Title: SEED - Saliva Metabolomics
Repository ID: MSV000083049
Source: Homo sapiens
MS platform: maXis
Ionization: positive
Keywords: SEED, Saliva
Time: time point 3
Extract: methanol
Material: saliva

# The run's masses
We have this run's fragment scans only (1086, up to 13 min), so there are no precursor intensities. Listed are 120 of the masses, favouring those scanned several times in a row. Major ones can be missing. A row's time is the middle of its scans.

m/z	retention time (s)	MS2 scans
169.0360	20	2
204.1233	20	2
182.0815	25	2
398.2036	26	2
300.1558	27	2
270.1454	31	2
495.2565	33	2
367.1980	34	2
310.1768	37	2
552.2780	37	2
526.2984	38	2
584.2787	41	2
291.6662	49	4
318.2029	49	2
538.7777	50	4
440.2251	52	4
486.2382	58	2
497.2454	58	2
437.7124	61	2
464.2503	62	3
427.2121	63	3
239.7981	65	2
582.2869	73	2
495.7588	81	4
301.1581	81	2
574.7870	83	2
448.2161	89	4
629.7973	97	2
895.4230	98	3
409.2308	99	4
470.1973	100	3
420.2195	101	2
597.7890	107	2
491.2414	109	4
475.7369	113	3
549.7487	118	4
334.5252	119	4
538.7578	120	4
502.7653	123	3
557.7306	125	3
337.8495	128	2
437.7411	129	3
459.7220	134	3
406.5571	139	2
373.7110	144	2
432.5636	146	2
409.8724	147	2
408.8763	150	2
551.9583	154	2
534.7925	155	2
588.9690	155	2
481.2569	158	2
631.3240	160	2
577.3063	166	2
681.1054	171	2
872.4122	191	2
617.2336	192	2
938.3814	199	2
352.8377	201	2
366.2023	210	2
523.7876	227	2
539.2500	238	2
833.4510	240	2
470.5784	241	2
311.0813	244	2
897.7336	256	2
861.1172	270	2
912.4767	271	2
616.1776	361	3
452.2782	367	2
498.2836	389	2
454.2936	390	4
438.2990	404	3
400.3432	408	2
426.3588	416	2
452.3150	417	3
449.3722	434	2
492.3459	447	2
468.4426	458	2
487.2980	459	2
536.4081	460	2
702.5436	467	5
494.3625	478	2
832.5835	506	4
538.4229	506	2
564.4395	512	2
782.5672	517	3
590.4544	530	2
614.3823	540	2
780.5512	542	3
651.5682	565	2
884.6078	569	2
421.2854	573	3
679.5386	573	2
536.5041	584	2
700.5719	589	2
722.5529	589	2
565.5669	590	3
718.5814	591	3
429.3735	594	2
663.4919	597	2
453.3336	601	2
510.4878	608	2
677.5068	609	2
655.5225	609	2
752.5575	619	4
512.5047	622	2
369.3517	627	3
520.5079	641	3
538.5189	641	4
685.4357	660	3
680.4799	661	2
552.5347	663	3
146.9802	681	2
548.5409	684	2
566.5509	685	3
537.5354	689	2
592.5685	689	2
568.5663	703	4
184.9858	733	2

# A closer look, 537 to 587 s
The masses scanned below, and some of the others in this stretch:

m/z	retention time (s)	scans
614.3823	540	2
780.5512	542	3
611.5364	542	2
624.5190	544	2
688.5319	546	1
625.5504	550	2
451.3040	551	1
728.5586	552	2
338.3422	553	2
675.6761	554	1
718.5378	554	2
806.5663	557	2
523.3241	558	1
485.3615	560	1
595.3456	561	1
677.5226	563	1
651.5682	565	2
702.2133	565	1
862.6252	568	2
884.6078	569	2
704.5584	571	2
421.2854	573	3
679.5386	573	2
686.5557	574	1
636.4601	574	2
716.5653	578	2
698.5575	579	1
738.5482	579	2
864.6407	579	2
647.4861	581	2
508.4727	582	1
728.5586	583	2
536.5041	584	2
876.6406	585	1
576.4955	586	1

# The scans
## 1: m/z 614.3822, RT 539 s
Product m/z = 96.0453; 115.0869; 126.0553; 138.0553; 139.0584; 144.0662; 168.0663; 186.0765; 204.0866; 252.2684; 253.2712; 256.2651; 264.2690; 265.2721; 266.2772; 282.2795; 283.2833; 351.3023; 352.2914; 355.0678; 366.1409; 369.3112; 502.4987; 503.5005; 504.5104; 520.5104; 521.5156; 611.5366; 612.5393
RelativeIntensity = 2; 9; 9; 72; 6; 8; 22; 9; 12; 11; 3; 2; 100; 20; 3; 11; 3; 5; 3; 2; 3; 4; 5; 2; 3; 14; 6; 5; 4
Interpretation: Low-mass fragments fit 144.0662 C6H10NO3+, 115.0869 C5H11N2O+. No confident formula. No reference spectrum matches.

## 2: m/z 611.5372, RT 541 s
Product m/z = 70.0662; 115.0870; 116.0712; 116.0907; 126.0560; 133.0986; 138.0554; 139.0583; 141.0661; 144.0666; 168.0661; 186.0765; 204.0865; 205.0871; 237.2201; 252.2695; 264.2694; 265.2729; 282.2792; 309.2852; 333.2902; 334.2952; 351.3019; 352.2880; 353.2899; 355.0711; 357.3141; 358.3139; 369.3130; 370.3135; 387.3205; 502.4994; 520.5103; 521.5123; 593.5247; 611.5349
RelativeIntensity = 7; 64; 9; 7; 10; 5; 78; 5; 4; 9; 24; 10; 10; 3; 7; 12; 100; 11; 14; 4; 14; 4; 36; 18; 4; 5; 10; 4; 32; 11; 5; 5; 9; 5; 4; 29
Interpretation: Ion formula probably C36H71N2O5+. Confidence 0.69.
Annotated peaks: m/z 70.0662 C4H8N+; m/z 115.0870 C5H11N2O+; m/z 116.0712 C5H10NO2+; m/z 126.0560 C6H8NO2+; m/z 133.0986 C5H13N2O2+; m/z 138.0554 C7H8NO2+; m/z 141.0661 C6H9N2O2+; m/z 144.0666 C6H10NO3+; m/z 168.0661 C8H10NO3+; m/z 186.0765 C8H12NO4+; m/z 204.0865 C8H14NO5+; m/z 252.2695 C17H34N+; m/z 264.2694 C18H34N+; m/z 282.2792 C18H36NO+; m/z 333.2902 C21H37N2O+; m/z 351.3019 C21H39N2O2+; m/z 352.2880 C21H38NO3+; m/z 357.3141 C20H41N2O3+; m/z 369.3130 C21H41N2O3+; m/z 387.3205 C21H43N2O4+; m/z 502.4994 C34H64NO+ (loss of C2H7NO4); m/z 520.5103 C34H66NO2+ (loss of C2H5NO3); m/z 593.5247 C36H69N2O4+ (loss of H2O); m/z 611.5349 C36H71N2O5+ precursor
Chance of each structure for C36H70N2O5 [M+H]+: CCCCCCCCCCCCCC(CC(=O)NC(CCCN)C(=O)O)OC(=O)CCCCCCCCCCCC(C)C (in silico): 0.08; CC(C)CCCCCCCCCCCC(=O)OC(CCCCCCCCCCC(C)C)CC(=O)NC(CCCN)C(=O)O (in silico): 0.06; other: 0.86

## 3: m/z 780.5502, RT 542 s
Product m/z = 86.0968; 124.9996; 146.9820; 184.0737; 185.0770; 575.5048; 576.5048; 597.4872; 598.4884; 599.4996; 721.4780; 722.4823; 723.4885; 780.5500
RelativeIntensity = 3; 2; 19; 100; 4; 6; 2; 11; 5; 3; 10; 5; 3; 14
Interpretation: Ion formula probably C42H80NNaO8P+. Confidence 0.62. Class: Glycerophospholipids.
Annotated peaks: m/z 146.9820 C2H5NaO4P+; m/z 721.4780 C39H71NaO8P+ (loss of C3H9N); m/z 780.5500 C42H80NNaO8P+ precursor

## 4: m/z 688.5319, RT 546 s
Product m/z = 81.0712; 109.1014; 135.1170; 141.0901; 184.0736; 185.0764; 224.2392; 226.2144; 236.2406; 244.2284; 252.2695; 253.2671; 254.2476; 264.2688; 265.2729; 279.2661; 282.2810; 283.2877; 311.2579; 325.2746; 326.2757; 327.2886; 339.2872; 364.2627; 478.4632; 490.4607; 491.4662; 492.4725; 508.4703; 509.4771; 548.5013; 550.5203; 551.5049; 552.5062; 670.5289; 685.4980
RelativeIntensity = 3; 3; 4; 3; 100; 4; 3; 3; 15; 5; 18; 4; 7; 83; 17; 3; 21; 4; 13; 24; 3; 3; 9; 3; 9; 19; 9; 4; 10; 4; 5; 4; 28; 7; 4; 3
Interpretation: Level 3: PC O-30:2 | C38H74NO7P | [M+H]+.
Annotated peaks: m/z 184.0736 C5H15NO4P+; m/z 244.2284 C14H30NO2+; m/z 252.2695 C17H34N+; m/z 254.2476 C16H32NO+; m/z 264.2688 C18H34N+; m/z 282.2810 C18H36NO+; m/z 311.2579 C19H35O3+; m/z 325.2746 C20H37O3+; m/z 478.4632 C31H60NO2+; m/z 490.4607 C32H60NO2+ (loss of C6H15O5P); m/z 508.4703 C32H62NO3+ (loss of C6H13O4P); m/z 548.5013 C35H66NO3+ (loss of C3H9O4P); m/z 550.5203 C35H68NO3+ (loss of C3H7O4P); m/z 551.5049 C35H67O4+ (loss of C3H8NO3P)

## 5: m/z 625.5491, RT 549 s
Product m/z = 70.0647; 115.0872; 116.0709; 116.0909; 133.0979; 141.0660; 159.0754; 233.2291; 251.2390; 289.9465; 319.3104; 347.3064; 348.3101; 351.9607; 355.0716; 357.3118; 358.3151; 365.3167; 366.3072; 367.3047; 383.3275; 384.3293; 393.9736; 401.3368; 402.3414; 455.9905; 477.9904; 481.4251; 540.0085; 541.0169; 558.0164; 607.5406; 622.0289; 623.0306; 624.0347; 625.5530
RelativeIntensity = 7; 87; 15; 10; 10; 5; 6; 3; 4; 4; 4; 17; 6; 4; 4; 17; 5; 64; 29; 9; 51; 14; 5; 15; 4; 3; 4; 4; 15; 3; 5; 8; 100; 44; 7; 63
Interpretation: Composition C37H73N2O5+; not identified further. Confidence 1.00. Class: Carboxylic acids and derivatives.
Annotated peaks: m/z 70.0647 C4H8N+; m/z 115.0872 C5H11N2O+; m/z 116.0709 C5H10NO2+; m/z 133.0979 C5H13N2O2+; m/z 141.0660 C6H9N2O2+; m/z 319.3104 C21H39N2+; m/z 357.3118 C20H41N2O3+; m/z 365.3167 C22H41N2O2+; m/z 383.3275 C22H43N2O3+; m/z 401.3368 C22H45N2O4+; m/z 607.5406 C37H71N2O4+ (loss of H2O); m/z 625.5530 C37H73N2O5+ precursor

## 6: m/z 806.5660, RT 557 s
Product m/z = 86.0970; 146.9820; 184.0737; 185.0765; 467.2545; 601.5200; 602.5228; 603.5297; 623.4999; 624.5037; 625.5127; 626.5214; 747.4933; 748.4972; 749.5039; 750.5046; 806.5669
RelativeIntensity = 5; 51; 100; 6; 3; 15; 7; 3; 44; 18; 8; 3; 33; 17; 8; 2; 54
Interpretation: Ion formula probably C44H82NNaO8P+. Confidence 0.74. Class: Glycerophospholipids.
Annotated peaks: m/z 86.0970 C5H12N+; m/z 146.9820 C2H5NaO4P+; m/z 747.4933 C41H73NaO8P+ (loss of C3H9N); m/z 806.5669 C44H82NNaO8P+ precursor

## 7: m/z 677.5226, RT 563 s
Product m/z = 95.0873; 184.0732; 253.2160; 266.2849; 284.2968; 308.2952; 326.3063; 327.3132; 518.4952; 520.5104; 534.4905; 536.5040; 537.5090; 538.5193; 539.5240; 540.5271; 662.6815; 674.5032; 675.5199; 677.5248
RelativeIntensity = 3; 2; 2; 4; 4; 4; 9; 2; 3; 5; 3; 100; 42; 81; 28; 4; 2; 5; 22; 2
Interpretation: A weak lead: PE-Cer 34:1;O3, C36H73N2O7P, [M+H]+. Confidence 0.61.
Annotated peaks: m/z 308.2952 C20H38NO+; m/z 326.3063 C20H40NO2+; m/z 520.5104 C34H66NO2+ (loss of C2H8NO5P); m/z 536.5040 C34H66NO3+ (loss of C2H8NO4P); m/z 538.5193 C34H68NO3+ (loss of C2H6NO4P)

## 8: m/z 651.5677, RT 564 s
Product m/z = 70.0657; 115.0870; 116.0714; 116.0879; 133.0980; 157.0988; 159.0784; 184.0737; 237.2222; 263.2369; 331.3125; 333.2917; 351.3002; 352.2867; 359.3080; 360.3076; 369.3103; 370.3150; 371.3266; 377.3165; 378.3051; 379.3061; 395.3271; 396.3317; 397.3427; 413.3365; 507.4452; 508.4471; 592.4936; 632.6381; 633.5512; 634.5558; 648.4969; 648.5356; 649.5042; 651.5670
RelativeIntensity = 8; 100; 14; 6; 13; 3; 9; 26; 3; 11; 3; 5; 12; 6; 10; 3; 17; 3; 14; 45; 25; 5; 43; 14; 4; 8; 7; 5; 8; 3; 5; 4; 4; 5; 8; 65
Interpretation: [M+H]+ of C39H74N2O5; a weak lead is CCCCCCCCC=CCCCCCCCC(=O)OC(CCCCCCCC)CCCCCCC(=O)NC(CCCN)C(=O)O or something close to it. Confidence 0.51. Class: Carboxylic acids and derivatives.
Annotated peaks: m/z 70.0657 C4H8N+; m/z 115.0870 C5H11N2O+; m/z 116.0714 C5H10NO2+; m/z 133.0980 C5H13N2O2+; m/z 263.2369 C18H31O+; m/z 333.2917 C21H37N2O+; m/z 351.3002 C21H39N2O2+; m/z 352.2867 C21H38NO3+; m/z 369.3103 C21H41N2O3+; m/z 371.3266 C21H43N2O3+; m/z 377.3165 C23H41N2O2+; m/z 395.3271 C23H43N2O3+; m/z 413.3365 C23H45N2O4+; m/z 507.4452 C32H59O4+ (loss of C7H16N2O); m/z 592.4936 C36H66NO5+ (loss of C3H9N); m/z 651.5670 C39H75N2O5+ precursor
Chance of each structure for C39H74N2O5 [M+H]+: CCCCCCCCC=CCCCCCCCC(=O)OC(CCCCCCCC)CCCCCCC(=O)NC(CCCN)C(=O)O: 0.11; CCCCCCCCC=CC(CCCCCCC(=O)NC(CCCN)C(=O)O)OC(=O)CCCCCCCCCCCCCCC: 0.07; other: 0.82

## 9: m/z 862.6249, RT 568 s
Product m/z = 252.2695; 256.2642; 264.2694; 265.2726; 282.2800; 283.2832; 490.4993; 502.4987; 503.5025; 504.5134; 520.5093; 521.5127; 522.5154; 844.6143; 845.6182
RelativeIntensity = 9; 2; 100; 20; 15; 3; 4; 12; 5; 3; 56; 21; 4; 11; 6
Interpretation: Hex2Cer 18:1;O2/16:0, C46H87NO13, [M+H]+ (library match). Belongs to dihexosylceramide.
Annotated peaks: m/z 252.2695 C17H34N+; m/z 256.2642 C16H34NO+; m/z 264.2694 C18H34N+; m/z 282.2800 C18H36NO+; m/z 490.4993 C33H64NO+; m/z 502.4987 C34H64NO+; m/z 504.5134 C34H66NO+; m/z 520.5093 C34H66NO2+; m/z 844.6143 C46H86NO12+ (loss of H2O)

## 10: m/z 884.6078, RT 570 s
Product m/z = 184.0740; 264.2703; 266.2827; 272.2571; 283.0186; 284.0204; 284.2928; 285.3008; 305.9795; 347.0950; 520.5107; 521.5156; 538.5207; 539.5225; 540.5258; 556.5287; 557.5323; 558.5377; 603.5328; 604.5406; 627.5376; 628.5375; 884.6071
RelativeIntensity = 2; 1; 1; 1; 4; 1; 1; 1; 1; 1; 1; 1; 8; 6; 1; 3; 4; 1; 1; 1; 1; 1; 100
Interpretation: Comes out with scan 9, and together they fit one molecule, C46H87NO13, as [M+H]+ there and [M+Na]+ here. Likely the lipid Hex2Cer 34:1;O2 (C46H87NO13, [M+Na]+). This scan alone may not settle the call. Confidence 0.77.
Annotated peaks: m/z 264.2703 C18H34N+; m/z 283.0186 C7H9NO11+•; m/z 347.0950 C12H20NaO10+; m/z 538.5207 C34H68NO3+; m/z 539.5225 C38H67O+; m/z 556.5287 C34H70NO4+; m/z 557.5323 C38H69O2+; m/z 627.5376 C39H72NaO4+; m/z 884.6071 C46H87NNaO13+ precursor

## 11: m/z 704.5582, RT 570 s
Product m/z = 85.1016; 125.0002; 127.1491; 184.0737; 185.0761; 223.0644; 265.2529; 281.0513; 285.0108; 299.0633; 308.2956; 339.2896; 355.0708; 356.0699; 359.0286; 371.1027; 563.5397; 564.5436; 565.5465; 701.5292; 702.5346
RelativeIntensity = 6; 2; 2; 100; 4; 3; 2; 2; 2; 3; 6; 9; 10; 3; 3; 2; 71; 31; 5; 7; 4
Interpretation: Ion formula probably C39H79NO7P+. Confidence 0.87. Class: Glycerophospholipids.
Annotated peaks: m/z 85.1016 C6H13+; m/z 184.0737 C5H15NO4P+; m/z 308.2956 C20H38NO+; m/z 339.2896 C21H39O3+; m/z 563.5397 C37H71O3+ (loss of C2H8NO4P)

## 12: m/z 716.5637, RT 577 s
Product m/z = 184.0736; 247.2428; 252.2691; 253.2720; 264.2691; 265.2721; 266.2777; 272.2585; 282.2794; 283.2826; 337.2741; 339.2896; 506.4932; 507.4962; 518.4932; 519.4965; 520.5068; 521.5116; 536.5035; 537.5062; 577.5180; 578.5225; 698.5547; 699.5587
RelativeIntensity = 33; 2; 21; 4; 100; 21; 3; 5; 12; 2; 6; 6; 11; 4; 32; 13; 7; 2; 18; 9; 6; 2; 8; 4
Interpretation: Neutral losses: C6H12O6 to 536.5035. Tentative formulas, best first: C40H79NO7P+ 0.52; C47H74NO4+ 0.14. If right, neutral C40H78NO7P, [M+H]+. If C40H79NO7P+: fragment formulas: 698.5547 C40H77NO6P+, 577.5180 C37H69O4+, 536.5035 C34H66NO3+, 520.5068 C34H66NO2+, 518.4932 C34H64NO2+, 506.4932 C33H64NO2+, 339.2896 C21H39O3+, 337.2741 C21H37O3+, 282.2794 C18H36NO+, 272.2585 C16H34NO2+, 264.2691 C18H34N+, 252.2691 C17H34N+, 184.0736 C5H15NO4P+. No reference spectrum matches. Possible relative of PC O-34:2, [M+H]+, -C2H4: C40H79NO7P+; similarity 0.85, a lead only.

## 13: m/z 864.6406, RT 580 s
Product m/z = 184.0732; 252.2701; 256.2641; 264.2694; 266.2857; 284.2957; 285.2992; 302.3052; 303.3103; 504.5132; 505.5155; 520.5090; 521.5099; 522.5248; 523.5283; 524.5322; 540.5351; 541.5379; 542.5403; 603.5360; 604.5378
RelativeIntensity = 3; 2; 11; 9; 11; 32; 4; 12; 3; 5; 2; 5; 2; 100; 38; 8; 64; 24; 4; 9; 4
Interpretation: A weak lead: Hex2Cer 34:0;O2, C46H89NO13, [M+H]+. Confidence 0.63.
Annotated peaks: m/z 256.2641 C16H34NO+; m/z 264.2694 C18H34N+; m/z 266.2857 C18H36N+; m/z 284.2957 C18H38NO+; m/z 302.3052 C18H40NO2+; m/z 504.5132 C34H66NO+; m/z 520.5090 C34H66NO2+; m/z 522.5248 C34H68NO2+; m/z 540.5351 C34H70NO3+

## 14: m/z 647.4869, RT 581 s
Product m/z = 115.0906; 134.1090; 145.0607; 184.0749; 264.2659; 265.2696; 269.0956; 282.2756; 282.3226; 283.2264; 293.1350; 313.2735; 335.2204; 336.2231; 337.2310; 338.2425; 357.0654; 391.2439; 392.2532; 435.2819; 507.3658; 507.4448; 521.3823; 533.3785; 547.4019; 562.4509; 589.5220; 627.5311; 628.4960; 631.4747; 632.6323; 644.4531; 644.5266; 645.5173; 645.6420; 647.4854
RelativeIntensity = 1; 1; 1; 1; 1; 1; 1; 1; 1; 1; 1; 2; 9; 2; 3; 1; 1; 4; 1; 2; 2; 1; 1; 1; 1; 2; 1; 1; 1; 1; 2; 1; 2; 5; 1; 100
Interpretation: Ion formula probably C37H68NaO7+.

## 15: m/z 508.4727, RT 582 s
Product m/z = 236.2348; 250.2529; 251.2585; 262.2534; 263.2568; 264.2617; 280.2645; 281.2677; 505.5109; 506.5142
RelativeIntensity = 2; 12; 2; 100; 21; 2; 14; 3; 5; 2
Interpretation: A weak lead: Cer 32:2;O2, C32H61NO3, [M+H]+. Confidence 0.61.
Annotated peaks: m/z 250.2529 C17H32N+; m/z 262.2534 C18H32N+; m/z 280.2645 C18H34NO+

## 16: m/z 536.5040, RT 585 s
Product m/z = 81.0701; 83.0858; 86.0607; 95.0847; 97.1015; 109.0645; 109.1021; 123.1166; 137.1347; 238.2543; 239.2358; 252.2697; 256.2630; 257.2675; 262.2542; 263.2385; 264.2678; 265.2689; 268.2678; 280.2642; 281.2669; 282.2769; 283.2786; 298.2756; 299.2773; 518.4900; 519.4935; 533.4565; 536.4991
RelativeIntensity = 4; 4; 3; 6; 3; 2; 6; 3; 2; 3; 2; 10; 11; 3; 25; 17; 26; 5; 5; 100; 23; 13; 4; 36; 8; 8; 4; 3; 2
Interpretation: Composition C34H66NO3+; not identified further. Confidence 1.00.
Annotated peaks: m/z 83.0858 C6H11+; m/z 95.0847 C7H11+; m/z 109.1021 C8H13+; m/z 252.2697 C17H34N+; m/z 256.2630 C16H34NO+; m/z 262.2542 C18H32N+; m/z 263.2385 C18H31O+; m/z 264.2678 C18H34N+; m/z 280.2642 C18H34NO+; m/z 298.2756 C18H36NO2+; m/z 536.4991 C34H66NO3+ precursor

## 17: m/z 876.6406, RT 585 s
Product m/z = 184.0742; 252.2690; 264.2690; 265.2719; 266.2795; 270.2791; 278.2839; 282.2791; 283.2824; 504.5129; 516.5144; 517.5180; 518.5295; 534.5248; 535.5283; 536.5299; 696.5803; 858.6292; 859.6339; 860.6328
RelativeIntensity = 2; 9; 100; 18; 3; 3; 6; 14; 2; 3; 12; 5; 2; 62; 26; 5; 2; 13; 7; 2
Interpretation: A weak lead: Hex2Cer 35:1;O2, C47H89NO13, [M+H]+. Confidence 0.68.
Annotated peaks: m/z 252.2690 C17H34N+; m/z 264.2690 C18H34N+; m/z 278.2839 C19H36N+; m/z 282.2791 C18H36NO+; m/z 516.5144 C35H66NO+; m/z 534.5248 C35H68NO2+; m/z 858.6292 C47H88NO12+ (loss of H2O)

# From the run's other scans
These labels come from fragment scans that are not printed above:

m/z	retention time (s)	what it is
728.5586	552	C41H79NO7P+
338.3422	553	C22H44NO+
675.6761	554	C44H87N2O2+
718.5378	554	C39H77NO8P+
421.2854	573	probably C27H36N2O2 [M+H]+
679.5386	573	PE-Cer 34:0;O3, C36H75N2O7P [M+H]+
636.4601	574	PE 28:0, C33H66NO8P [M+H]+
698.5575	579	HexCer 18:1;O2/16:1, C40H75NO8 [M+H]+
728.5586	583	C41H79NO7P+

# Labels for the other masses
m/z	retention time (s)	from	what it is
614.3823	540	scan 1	unlabelled
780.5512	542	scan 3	tentatively C42H80NNaO8P+
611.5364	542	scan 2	tentatively C36H71N2O5+
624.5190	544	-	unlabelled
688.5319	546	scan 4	PC O-30:2, C38H74NO7P [M+H]+
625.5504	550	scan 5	C37H73N2O5+
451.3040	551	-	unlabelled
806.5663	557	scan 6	tentatively C44H82NNaO8P+
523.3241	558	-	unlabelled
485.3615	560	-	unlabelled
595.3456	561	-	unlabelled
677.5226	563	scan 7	tentatively PE-Cer 34:1;O3, C36H73N2O7P [M+H]+
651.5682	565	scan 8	tentatively CCCCCCCCC=CCCCCCCCC(=O)OC(CCCCCCCC)CCCCCCC(=O)NC(CCCN)C(=O)O or an isomer, C39H74N2O5 [M+H]+
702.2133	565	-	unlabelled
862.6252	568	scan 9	putatively Hex2Cer 18:1;O2/16:0, C46H87NO13 [M+H]+
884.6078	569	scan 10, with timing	probably [M+Na]+ of the molecule that gives 862.6252 (putatively Hex2Cer 18:1;O2/16:0)
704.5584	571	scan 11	tentatively C39H79NO7P+
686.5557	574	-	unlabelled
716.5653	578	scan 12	unlabelled
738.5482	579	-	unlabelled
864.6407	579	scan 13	tentatively Hex2Cer 34:0;O2, C46H89NO13 [M+H]+
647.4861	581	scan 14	tentatively C37H68NaO7+
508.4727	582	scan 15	tentatively Cer 32:2;O2, C32H61NO3 [M+H]+
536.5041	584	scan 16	C34H66NO3+
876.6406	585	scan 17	tentatively Hex2Cer 35:1;O2, C47H89NO13 [M+H]+
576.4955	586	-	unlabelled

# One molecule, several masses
- At 568 s, 2 masses probably come from one molecule, putatively Hex2Cer 18:1;O2/16:0 (C46H87NO13): 862.6252 [M+H]+ and 884.6078 [M+Na]+.